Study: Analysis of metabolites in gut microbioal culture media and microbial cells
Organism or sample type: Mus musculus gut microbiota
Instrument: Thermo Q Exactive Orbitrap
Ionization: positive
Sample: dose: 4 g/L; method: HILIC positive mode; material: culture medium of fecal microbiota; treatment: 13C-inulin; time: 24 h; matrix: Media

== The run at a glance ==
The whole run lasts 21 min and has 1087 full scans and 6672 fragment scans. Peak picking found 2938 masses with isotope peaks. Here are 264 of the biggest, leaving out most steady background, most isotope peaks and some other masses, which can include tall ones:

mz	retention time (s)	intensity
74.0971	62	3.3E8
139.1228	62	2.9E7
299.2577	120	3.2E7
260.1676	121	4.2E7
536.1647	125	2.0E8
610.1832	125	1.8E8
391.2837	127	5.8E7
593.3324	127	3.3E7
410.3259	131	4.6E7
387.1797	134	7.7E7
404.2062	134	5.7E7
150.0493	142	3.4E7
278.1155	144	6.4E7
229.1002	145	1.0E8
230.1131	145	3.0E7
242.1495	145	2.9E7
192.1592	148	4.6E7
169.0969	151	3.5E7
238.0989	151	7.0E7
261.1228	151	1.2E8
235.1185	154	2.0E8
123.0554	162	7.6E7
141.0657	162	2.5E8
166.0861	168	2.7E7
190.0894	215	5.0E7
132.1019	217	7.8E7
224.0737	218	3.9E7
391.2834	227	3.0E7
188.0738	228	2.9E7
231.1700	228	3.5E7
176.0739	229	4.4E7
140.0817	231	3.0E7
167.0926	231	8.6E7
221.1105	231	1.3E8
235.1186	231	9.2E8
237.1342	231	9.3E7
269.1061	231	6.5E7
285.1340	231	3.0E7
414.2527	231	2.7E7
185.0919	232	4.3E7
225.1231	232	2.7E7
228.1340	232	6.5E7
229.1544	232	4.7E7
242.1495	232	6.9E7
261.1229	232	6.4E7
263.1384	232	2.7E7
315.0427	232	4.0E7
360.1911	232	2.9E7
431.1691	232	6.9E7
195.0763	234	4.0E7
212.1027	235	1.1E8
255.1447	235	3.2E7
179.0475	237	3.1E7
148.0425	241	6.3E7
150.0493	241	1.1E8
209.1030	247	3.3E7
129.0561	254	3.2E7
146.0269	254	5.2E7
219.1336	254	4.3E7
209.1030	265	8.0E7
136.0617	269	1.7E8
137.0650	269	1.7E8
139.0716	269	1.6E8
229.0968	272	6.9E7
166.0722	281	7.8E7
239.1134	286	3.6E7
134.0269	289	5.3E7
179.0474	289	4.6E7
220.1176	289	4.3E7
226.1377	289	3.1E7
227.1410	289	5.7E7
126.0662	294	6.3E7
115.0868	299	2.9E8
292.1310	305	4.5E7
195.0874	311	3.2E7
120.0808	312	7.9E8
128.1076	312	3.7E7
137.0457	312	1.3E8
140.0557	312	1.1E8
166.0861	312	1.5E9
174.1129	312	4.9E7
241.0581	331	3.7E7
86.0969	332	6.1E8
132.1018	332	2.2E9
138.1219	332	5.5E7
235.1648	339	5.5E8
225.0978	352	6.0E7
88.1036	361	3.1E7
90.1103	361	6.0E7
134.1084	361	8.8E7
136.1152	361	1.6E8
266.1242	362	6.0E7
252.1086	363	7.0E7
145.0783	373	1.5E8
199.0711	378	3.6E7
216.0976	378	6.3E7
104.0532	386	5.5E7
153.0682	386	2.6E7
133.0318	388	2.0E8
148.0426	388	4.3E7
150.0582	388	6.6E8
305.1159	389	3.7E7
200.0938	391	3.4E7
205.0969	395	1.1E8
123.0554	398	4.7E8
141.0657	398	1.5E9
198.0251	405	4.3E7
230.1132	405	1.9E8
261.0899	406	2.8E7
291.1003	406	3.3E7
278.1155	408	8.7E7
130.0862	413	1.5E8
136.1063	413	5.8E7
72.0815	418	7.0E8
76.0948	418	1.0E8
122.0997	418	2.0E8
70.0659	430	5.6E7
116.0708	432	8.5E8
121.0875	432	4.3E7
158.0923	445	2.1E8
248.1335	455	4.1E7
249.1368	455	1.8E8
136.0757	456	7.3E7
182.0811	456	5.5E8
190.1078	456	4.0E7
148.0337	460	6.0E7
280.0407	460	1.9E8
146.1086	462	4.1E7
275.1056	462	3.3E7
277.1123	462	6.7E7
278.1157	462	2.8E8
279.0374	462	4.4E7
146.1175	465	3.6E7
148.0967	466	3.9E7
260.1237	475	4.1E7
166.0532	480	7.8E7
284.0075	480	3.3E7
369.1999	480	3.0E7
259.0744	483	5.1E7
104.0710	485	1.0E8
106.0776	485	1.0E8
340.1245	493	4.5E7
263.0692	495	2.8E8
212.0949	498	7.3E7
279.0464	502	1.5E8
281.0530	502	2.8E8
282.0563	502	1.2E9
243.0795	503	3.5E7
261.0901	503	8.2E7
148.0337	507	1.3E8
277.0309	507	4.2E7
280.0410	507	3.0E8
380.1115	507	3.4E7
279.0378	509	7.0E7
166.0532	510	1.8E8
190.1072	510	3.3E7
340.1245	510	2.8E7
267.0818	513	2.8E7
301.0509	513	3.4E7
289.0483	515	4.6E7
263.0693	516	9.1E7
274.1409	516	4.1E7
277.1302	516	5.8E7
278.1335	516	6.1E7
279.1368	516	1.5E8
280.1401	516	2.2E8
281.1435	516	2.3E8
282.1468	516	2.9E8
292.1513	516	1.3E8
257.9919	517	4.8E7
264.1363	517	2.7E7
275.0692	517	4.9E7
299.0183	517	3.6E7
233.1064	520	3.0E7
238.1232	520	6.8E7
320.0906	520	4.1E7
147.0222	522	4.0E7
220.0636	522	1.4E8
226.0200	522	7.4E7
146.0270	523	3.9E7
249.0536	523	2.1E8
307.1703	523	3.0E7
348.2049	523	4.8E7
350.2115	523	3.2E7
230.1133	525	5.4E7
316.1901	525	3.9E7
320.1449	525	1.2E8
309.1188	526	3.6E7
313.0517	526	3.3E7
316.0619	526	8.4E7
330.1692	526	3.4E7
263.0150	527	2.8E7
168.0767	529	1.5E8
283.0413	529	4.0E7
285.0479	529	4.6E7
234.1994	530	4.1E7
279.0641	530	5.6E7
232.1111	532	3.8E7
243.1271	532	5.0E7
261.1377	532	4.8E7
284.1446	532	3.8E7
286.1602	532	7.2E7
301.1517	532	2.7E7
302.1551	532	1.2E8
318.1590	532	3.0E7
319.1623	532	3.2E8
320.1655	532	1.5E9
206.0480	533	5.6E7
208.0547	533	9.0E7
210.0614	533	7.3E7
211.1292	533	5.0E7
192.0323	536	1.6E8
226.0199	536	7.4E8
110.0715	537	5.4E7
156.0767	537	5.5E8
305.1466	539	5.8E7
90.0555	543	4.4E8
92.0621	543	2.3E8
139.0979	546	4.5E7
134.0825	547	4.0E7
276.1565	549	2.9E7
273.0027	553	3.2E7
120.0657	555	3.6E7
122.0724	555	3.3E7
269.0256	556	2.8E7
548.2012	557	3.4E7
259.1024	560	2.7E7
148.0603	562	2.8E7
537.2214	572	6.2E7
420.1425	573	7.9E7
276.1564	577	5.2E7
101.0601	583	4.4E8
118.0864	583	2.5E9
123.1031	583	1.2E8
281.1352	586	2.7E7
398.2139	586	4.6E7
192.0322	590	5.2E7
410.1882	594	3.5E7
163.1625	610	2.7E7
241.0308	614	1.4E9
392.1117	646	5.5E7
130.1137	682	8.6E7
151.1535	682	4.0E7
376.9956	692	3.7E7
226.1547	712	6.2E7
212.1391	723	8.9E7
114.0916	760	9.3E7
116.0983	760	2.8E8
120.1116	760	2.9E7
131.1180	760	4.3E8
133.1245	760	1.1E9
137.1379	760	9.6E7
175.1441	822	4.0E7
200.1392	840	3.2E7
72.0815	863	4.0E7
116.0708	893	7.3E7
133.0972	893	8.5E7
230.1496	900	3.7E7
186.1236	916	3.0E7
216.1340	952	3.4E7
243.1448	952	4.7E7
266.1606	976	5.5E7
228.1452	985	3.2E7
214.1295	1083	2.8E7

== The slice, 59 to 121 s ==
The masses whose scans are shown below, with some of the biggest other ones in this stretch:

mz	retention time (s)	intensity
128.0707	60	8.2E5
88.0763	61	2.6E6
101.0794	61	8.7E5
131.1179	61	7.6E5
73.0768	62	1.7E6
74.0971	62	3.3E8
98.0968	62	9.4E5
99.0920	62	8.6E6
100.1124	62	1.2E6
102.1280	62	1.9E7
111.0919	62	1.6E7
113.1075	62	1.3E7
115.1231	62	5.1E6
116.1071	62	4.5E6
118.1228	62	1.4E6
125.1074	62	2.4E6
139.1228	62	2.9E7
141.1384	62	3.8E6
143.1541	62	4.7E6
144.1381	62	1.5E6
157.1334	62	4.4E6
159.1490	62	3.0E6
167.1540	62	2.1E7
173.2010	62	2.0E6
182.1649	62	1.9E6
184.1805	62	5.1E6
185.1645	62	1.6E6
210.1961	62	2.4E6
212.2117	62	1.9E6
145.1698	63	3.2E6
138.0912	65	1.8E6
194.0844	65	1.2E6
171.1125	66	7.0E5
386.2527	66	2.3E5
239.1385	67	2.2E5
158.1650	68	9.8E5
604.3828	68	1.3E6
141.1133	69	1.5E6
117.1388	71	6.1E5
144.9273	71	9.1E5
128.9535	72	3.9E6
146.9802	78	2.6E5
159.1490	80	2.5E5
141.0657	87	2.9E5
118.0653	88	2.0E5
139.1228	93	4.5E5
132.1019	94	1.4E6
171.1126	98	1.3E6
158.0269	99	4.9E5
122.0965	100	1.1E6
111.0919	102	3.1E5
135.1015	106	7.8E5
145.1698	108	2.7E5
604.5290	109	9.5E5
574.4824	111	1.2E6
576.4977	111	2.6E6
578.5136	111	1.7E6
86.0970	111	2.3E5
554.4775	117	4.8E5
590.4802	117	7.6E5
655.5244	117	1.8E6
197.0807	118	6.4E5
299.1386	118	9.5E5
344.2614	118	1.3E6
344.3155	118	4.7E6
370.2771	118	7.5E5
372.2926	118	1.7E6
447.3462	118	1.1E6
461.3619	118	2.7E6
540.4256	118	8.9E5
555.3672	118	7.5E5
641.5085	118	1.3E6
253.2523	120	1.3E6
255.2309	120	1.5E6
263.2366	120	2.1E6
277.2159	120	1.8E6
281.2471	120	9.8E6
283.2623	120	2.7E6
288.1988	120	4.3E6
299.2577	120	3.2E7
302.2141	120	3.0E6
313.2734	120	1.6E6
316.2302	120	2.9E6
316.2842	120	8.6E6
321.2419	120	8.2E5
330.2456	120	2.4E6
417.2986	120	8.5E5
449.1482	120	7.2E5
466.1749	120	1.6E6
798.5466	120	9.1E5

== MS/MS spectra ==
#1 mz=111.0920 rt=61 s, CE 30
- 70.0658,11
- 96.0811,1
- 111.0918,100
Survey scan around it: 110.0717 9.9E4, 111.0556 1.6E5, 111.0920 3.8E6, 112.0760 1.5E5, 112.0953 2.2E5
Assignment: Composition C6H11N2+; not identified further.

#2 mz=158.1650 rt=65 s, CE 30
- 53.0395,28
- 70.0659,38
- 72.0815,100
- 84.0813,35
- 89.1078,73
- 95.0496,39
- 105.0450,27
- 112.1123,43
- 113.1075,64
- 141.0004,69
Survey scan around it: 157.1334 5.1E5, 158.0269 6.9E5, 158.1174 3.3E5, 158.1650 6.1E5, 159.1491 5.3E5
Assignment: Assigned ions: 89.1078 C4H13N2+, 72.0815 C4H10N+. Composition C8H20N3+; not identified further.

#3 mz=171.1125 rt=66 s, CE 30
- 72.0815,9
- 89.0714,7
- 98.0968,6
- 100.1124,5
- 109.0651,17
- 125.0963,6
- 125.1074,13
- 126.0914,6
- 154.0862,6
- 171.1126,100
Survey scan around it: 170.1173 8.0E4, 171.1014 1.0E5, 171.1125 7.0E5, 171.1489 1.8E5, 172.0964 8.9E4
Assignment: Assigned ions: 125.1074 C7H13N2+, 109.0651 C7H9O+. Composition C8H15N2O2+; not identified further.

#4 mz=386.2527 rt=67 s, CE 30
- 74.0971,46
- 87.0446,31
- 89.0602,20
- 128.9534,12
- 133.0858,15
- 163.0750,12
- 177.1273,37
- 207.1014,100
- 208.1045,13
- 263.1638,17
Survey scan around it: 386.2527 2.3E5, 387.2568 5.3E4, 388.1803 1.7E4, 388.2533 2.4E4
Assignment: Composition C20H36NO6+; not identified further. Class: Benzene and substituted derivatives.

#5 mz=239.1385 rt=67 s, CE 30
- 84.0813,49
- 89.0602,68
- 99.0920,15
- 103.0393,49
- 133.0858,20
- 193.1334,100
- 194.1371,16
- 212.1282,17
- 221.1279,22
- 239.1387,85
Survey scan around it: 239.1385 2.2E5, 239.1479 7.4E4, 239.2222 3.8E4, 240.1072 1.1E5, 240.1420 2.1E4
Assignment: Ion formula probably C12H19N2O3+.

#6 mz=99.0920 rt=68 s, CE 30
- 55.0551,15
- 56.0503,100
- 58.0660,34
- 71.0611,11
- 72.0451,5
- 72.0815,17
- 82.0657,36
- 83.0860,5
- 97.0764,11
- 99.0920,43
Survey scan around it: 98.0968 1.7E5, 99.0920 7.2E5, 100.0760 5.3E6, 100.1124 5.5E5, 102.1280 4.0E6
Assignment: Level 3: related to the [M+H-H2O]+ ion of 5-aminopentanoate, NCCCCC(=O)O, with +HN -O (-0.9840 Da). Ion formula C5H11N2+. Most simply O replaced by NH (such as acid to amide), position undetermined. The scaffold is a hypothesis.

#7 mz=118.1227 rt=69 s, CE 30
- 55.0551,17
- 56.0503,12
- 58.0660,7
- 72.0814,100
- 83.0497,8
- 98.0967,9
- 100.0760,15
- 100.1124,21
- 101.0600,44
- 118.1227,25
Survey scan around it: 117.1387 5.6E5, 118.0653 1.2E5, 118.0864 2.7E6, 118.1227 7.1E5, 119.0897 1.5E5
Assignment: Ion C6H16NO+, likely [M+H]+ of C6H15NO; structure open. Class: Organonitrogen compounds.
Possible structures for C6H15NO [M+H]+ (probability): 20% N,N-Diethylethanolamine, CCN(CC)CCO; 80% something else

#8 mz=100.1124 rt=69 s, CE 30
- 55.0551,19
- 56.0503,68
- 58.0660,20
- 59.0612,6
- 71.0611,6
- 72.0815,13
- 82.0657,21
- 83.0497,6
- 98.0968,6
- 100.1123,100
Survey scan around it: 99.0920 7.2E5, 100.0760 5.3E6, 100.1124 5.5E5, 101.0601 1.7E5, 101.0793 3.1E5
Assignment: Fragments: 58.0660 C3H8N+, 56.0503 C3H6N+, 55.0551 C4H7+. Composition C6H14N+; not identified further. Possibly formed in the source.

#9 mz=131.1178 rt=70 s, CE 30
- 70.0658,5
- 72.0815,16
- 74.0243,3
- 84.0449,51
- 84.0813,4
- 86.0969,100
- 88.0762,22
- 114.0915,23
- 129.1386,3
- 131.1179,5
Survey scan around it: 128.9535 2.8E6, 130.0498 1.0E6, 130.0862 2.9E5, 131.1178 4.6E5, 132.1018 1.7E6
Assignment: Composition C6H15N2O+; not identified further. Class: Carboxylic acids and derivatives.

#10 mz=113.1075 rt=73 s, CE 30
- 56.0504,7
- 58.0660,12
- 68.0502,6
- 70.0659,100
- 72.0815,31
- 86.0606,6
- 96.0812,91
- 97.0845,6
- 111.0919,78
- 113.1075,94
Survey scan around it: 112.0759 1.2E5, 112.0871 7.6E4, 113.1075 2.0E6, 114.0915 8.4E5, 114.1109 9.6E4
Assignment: Composition C6H13N2+; not identified further.

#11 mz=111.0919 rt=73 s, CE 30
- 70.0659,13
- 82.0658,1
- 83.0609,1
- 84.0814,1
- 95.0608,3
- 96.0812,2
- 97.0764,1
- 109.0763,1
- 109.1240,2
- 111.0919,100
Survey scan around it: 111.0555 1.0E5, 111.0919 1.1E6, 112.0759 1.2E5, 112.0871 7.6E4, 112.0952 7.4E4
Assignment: Fragments: 97.0764 C5H9N2+, 95.0608 C5H7N2+, 84.0814 C5H10N+, 83.0609 C4H7N2+, 82.0658 C5H8N+, 70.0659 C4H8N+. Composition C6H11N2+; not identified further.

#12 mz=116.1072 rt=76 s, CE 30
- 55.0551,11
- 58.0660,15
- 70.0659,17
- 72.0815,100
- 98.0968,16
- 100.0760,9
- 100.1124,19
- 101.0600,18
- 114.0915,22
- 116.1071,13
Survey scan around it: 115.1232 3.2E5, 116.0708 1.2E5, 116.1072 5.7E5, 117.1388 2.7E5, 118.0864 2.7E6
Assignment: Composition C6H14NO+; not identified further.

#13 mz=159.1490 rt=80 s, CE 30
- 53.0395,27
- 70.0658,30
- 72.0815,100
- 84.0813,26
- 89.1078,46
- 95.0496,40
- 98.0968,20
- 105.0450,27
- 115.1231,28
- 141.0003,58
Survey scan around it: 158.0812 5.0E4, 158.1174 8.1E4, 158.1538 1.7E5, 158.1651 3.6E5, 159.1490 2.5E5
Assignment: Ion C8H19N2O+, likely [M+H]+ of C8H18N2O; structure open.

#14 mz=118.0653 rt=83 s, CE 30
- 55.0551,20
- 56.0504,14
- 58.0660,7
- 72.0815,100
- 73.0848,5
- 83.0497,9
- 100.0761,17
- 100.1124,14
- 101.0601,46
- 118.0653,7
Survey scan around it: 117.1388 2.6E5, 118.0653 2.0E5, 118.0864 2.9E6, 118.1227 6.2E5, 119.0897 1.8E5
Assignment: Ion formula probably C8H8N+. The call may need more than this one scan. Some main peaks are unassigned, so the spectrum may be mixed. The spectrum may be mixed.

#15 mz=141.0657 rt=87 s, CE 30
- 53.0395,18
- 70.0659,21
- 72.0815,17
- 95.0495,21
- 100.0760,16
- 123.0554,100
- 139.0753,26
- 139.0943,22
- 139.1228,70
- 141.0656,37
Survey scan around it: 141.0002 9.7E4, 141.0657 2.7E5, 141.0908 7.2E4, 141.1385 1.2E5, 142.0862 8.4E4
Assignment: Ion C6H9N2O2+, likely [M+H]+ of C6H8N2O2; structure open.
Possible structures for C6H8N2O2 [M+H]+ (probability): 19% imidazole propionate, O=C(O)CCc1c[nH]cn1; 81% something else

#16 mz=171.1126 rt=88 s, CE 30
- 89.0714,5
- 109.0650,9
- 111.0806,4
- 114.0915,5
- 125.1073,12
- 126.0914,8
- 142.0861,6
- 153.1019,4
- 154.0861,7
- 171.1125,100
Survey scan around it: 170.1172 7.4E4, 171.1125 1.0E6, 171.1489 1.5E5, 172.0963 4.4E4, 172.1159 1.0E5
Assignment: Ion C8H15N2O2+, likely [M+H]+ of C8H14N2O2; structure open.
Possible structures for C8H14N2O2 [M+H]+ (probability): 9% 2-methyl-5-propan-2-yl-2,5-dihydropyrazine-3,6-diol, CC1N=C(O)C(C(C)C)N=C1O; 6% 1,5-diazecane-2,6-dione, O=C1CCCCNC(=O)CCN1; 85% something else

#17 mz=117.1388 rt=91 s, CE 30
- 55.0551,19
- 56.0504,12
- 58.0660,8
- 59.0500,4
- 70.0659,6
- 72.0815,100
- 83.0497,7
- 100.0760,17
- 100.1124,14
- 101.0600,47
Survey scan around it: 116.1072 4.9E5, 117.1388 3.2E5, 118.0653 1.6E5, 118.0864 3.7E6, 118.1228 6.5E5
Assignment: Assigned product ions: 100.1124 C6H14N+, 72.0815 C4H10N+, 55.0551 C4H7+. Composition C6H17N2+; not identified further. Class: Organonitrogen compounds.

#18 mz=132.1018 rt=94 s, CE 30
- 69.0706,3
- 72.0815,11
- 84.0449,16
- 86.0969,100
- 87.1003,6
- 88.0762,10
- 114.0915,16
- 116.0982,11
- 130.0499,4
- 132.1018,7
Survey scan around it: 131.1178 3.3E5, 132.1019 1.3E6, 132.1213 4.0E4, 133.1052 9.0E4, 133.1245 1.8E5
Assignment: Ion C6H14NO2+, likely [M+H]+ of C6H13NO2; structure open. Class: Carboxylic acids and derivatives.
Possible structures for C6H13NO2 [M+H]+ (probability): 29% Leucine, CC(C)CC(N)C(=O)O; 10% Isoleucine, CCC(C)C(N)C(=O)O; 61% something else

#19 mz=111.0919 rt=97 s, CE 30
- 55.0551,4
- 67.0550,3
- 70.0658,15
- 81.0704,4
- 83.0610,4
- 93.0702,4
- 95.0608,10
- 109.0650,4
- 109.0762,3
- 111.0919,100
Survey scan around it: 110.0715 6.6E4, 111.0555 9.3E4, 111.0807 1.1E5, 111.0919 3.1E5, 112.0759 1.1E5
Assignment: Composition C6H11N2+; not identified further.

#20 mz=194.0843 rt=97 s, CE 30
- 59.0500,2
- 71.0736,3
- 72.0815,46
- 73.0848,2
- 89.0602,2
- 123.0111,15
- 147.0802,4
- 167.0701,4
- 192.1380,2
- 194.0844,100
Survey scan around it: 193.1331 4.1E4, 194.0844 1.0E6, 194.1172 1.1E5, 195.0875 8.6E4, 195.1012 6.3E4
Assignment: Composition C7H16NO3S+; not identified further. Class: Organic sulfonic acids and derivatives.
Possible structures (probability): 15% C=C[N+](C)(C)CCCS(=O)(=O)O as [M]+ (in silico); 8% 3-[2-hydroxypropyl(methyl)amino]propane-1-sulfonic acid, CC(O)CN(C)CCCS(=O)(=O)O as [M+H-H2O]+; 6% C[N+](C)(CCO)CCCS(=O)(=O)[O-] as [M+H-H2O]+; 71% something else

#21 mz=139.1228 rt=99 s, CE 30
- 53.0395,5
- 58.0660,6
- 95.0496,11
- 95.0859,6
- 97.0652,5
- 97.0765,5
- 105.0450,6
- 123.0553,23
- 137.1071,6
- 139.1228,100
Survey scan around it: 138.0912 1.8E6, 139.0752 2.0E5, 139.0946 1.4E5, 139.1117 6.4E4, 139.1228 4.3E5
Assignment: Assigned product ions: 97.0765 C5H9N2+, 95.0859 C7H11+, 58.0660 C3H8N+, 53.0395 C4H5+. Ion formula probably C8H15N2+. The spectrum may be mixed.

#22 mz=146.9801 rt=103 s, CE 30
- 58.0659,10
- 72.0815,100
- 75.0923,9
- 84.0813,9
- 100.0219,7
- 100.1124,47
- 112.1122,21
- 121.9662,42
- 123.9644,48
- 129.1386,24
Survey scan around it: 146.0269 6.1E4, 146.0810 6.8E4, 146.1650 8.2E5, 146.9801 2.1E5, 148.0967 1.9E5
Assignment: No formula scored well. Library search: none.

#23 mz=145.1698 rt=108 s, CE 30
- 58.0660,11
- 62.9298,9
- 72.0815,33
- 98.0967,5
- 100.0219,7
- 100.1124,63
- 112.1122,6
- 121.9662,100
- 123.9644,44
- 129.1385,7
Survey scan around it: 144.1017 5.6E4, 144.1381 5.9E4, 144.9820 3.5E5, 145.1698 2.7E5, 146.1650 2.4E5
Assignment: Neutral losses: C2H7N to 100.1124. Fragment formulas: 100.1124 C6H14N+, 72.0815 C4H10N+, 58.0660 C3H8N+. Ion C8H21N2+, likely [M+H]+ of C8H20N2; structure open. Some main peaks are unassigned, so the spectrum may be mixed. The spectrum may be mixed.

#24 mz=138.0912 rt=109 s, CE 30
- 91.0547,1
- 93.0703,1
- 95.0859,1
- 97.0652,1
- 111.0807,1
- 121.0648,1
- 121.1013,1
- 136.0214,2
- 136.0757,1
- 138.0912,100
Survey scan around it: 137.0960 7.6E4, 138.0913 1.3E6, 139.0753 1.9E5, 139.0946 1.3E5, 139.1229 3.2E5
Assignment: Neutral losses: NH3 to 121.0648, HCN to 111.0807, HNCO to 95.0859, CH3NO to 93.0703. Assigned ions: 111.0807 C7H11O+, 97.0652 C6H9O+, 95.0859 C7H11+. Composition C8H12NO+; not identified further.

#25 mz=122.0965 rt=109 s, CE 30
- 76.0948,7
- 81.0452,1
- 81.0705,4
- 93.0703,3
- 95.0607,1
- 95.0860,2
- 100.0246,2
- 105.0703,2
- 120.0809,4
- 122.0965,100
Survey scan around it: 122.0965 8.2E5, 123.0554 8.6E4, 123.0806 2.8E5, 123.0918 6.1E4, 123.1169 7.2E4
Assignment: Neutral losses: NH3 to 105.0703, HCN to 95.0860. Ion formula probably C8H12N+. Another ion of the same compound would help confirm this.

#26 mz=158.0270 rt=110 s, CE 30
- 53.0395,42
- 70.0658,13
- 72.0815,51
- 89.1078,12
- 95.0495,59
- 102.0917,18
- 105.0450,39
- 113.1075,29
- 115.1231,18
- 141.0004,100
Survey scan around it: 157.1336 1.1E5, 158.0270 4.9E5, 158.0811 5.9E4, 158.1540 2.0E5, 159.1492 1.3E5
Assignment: Neutral losses: NH3 to 141.0004. [M+H]+ of C6H7NO2S; probably Benzenesulfonamide, NS(=O)(=O)c1ccccc1 or a near isomer.
Possible structures for C6H7NO2S [M+H]+ (probability): 31% Benzenesulfonamide, NS(=O)(=O)c1ccccc1; 69% something else

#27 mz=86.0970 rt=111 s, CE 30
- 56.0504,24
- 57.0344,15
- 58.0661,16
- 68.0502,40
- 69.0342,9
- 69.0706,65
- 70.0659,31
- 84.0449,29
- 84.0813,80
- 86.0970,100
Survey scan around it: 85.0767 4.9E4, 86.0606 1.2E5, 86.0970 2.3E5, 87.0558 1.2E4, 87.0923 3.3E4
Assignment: Neutral losses: NH3 to 69.0706, C2H4 to 58.0661. Assigned ions: 70.0659 C4H8N+, 69.0706 C5H9+, 58.0661 C3H8N+, 56.0504 C3H6N+. Ion C5H12N+, likely [M+H]+ of C5H11N; structure open.

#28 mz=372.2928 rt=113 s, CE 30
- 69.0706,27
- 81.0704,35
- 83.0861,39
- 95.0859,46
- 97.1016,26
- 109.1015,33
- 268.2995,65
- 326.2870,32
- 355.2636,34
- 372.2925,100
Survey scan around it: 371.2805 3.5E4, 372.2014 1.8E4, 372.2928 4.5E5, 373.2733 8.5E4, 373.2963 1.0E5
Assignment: Ion C21H42NO2S+, likely [M+H]+ of C21H41NO2S; structure open. Class: Carboxylic acids and derivatives.
Possible structures for C21H41NO2S [M+H]+ (probability): 20% CCCCCCCCCCCCCCCCCC1NC(C(=O)O)CS1 (in silico); 80% something else

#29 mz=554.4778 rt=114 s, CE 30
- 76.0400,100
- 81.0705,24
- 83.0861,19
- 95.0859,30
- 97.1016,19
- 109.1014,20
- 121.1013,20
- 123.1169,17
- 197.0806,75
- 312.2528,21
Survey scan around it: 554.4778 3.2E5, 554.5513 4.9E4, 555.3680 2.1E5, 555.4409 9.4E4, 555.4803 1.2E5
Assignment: Peaks explained: 197.0806 C10H13O4+, 95.0859 C7H11+, 81.0705 C6H9+, 76.0400 C2H6NO2+. Composition C33H64NO5+; not identified further. Class: Carboxylic acids and derivatives.

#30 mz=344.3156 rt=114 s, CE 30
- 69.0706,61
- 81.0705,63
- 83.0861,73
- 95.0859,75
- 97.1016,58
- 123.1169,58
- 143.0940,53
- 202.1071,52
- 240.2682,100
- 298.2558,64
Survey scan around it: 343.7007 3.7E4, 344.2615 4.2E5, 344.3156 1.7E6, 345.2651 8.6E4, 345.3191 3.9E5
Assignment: Fragment formulas: 240.2682 C16H34N+, 95.0859 C7H11+. Composition C20H42NO3+; not identified further.

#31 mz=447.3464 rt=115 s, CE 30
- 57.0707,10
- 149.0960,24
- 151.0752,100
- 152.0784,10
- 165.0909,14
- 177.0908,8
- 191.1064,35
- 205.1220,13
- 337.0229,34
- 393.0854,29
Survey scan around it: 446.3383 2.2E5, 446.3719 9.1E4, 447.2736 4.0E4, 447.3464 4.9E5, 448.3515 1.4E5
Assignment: Fragments: 205.1220 C13H17O2+, 191.1064 C12H15O2+, 165.0909 C10H13O2+, 151.0752 C9H11O2+, 149.0960 C10H13O+, 57.0707 C4H9+. Ion C28H47O4+, likely [M+H]+ of C28H46O4; structure open. Class: Prenol lipids.
Possible structures for C28H46O4 [M+H]+ (probability): 31% 13'-Carboxy-gamma-tocopherol, Cc1c(O)cc2c(c1C)OC(C)(CCCC(C)CCCC(C)CCCC(C)C(=O)O)CC2; 9% Cc1c(O)cc(C=CC(C)CCCC(C)CCCC(C)CCCC(C)C(=O)O)c(O)c1C; 5% COc1cc(C)c2c(c1)CCC(C)(CCCC(C)CCCC(C)CCCC(C)C(=O)O)O2; 55% something else

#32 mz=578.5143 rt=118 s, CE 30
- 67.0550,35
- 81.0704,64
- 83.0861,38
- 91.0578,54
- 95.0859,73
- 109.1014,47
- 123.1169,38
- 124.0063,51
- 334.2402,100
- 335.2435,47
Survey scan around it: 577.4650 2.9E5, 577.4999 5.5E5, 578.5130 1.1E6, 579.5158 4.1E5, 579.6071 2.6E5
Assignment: By mass alone: 123.1169 C9H15+, 109.1014 C8H13+, 95.0859 C7H11+, 83.0861 C6H11+, 81.0704 C6H9+. No formula scored well. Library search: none.

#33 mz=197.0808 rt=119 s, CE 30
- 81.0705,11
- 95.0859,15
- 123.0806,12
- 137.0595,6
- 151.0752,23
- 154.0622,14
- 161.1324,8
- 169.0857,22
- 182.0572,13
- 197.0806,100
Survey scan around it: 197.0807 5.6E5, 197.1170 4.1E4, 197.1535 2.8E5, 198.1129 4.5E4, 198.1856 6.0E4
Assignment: Appears at about the same time as scan 29, whose fragments include this mass, so it may be a piece broken off in the ion source. Without that clue: Assigned product ions: 169.0857 C9H13O3+, 151.0752 C9H11O2+, 123.0806 C8H11O+, 95.0859 C7H11+. Composition C10H13O4+; not identified further.

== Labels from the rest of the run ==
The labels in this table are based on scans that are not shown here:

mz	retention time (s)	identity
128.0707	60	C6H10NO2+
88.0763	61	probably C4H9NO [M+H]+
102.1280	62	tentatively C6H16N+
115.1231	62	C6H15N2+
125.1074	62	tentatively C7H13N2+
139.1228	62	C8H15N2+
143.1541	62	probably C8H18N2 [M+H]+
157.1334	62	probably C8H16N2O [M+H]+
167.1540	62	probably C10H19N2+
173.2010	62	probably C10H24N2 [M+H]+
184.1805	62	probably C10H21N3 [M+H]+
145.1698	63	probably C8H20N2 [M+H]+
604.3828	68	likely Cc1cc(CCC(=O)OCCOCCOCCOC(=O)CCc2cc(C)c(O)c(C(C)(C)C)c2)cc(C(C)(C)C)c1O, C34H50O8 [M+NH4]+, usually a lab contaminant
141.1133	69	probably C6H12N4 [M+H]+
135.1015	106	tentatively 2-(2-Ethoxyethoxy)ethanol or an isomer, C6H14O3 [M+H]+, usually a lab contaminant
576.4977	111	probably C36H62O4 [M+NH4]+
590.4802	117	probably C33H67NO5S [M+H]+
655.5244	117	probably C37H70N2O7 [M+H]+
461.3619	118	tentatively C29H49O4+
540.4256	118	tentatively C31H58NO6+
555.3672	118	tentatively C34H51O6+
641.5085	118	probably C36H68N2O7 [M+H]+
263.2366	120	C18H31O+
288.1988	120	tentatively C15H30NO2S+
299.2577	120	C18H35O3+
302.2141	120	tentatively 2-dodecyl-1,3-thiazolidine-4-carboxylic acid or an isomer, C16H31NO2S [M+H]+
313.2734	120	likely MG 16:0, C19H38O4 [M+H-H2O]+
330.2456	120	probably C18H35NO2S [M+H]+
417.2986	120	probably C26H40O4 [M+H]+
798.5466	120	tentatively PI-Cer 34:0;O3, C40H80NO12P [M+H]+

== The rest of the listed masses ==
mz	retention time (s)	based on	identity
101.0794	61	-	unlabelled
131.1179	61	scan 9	C6H15N2O+
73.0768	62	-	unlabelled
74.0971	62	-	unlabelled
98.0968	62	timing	probably [M+H]+ of the molecule that gives 115.1231 (C6H11N)
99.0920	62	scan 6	C5H11N2+
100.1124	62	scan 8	C6H14N+
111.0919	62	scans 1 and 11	C6H11N2+
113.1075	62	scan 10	C6H13N2+
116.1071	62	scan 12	C6H14NO+
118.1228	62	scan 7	probably C6H15NO [M+H]+
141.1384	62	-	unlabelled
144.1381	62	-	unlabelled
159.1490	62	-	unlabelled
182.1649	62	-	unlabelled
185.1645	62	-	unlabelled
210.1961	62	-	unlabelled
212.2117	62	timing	probably [2M+NH4]+ of the molecule that gives 115.1231 (C6H11N)
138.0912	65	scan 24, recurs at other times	C8H12NO+ (perhaps background, or a peak's tail)
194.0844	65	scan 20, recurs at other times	C7H16NO3S+ (perhaps background, or a peak's tail)
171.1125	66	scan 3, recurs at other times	C8H15N2O2+ (perhaps background, or a peak's tail)
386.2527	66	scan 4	C20H36NO6+
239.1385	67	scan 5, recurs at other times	tentatively C12H19N2O3+ (perhaps background, or a peak's tail)
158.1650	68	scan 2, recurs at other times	C8H20N3+ (perhaps background, or a peak's tail)
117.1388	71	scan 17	C6H17N2+
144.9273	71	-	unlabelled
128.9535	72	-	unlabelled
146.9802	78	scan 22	unlabelled
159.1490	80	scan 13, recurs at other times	probably C8H18N2O [M+H]+ (perhaps background, or a peak's tail)
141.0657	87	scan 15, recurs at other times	probably C6H8N2O2 [M+H]+ (perhaps background, or a peak's tail)
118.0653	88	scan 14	tentatively C8H8N+ (the spectrum may be mixed)
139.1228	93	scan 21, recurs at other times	tentatively C8H15N2+ (the spectrum may be mixed) (perhaps background, or a peak's tail)
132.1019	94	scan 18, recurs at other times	probably C6H13NO2 [M+H]+ (perhaps background, or a peak's tail)
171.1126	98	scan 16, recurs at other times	probably C8H14N2O2 [M+H]+ (perhaps background, or a peak's tail)
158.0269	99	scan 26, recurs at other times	likely Benzenesulfonamide or an isomer, C6H7NO2S [M+H]+ (perhaps background, or a peak's tail)
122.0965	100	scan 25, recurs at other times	tentatively C8H12N+ (perhaps background, or a peak's tail)
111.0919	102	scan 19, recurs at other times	C6H11N2+ (perhaps background, or a peak's tail)
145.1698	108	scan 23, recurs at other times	probably C8H20N2 [M+H]+ (the spectrum may be mixed) (perhaps background, or a peak's tail)
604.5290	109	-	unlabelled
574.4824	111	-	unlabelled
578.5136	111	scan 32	unlabelled
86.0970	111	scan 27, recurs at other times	probably C5H11N [M+H]+ (perhaps background, or a peak's tail)
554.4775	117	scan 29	C33H64NO5+
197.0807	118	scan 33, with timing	C10H13O4+, probably an in-source fragment of the molecule that gives 554.4775 (C33H64NO5+)
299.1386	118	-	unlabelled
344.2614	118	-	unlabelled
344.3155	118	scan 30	C20H42NO3+
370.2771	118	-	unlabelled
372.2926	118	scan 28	probably C21H41NO2S [M+H]+
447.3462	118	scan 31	probably C28H46O4 [M+H]+
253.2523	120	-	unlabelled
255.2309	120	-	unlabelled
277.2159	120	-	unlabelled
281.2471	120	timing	probably [M+H-H2O]+ of the molecule that gives 299.2577 (C18H34O3)
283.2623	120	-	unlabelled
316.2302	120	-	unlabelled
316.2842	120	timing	probably [M+NH4]+ of the molecule that gives 299.2577 (C18H34O3)
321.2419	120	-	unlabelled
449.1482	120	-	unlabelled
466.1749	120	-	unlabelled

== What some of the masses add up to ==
- At 62 s, 3 masses probably come from one molecule, C6H11N: 115.1231 [M+NH4]+, 98.0968 [M+H]+ and 212.2117 [2M+NH4]+.
- At 120 s, 3 masses probably come from one molecule, C18H34O3: 299.2577 [M+H]+, 316.2842 [M+NH4]+ and 281.2471 [M+H-H2O]+.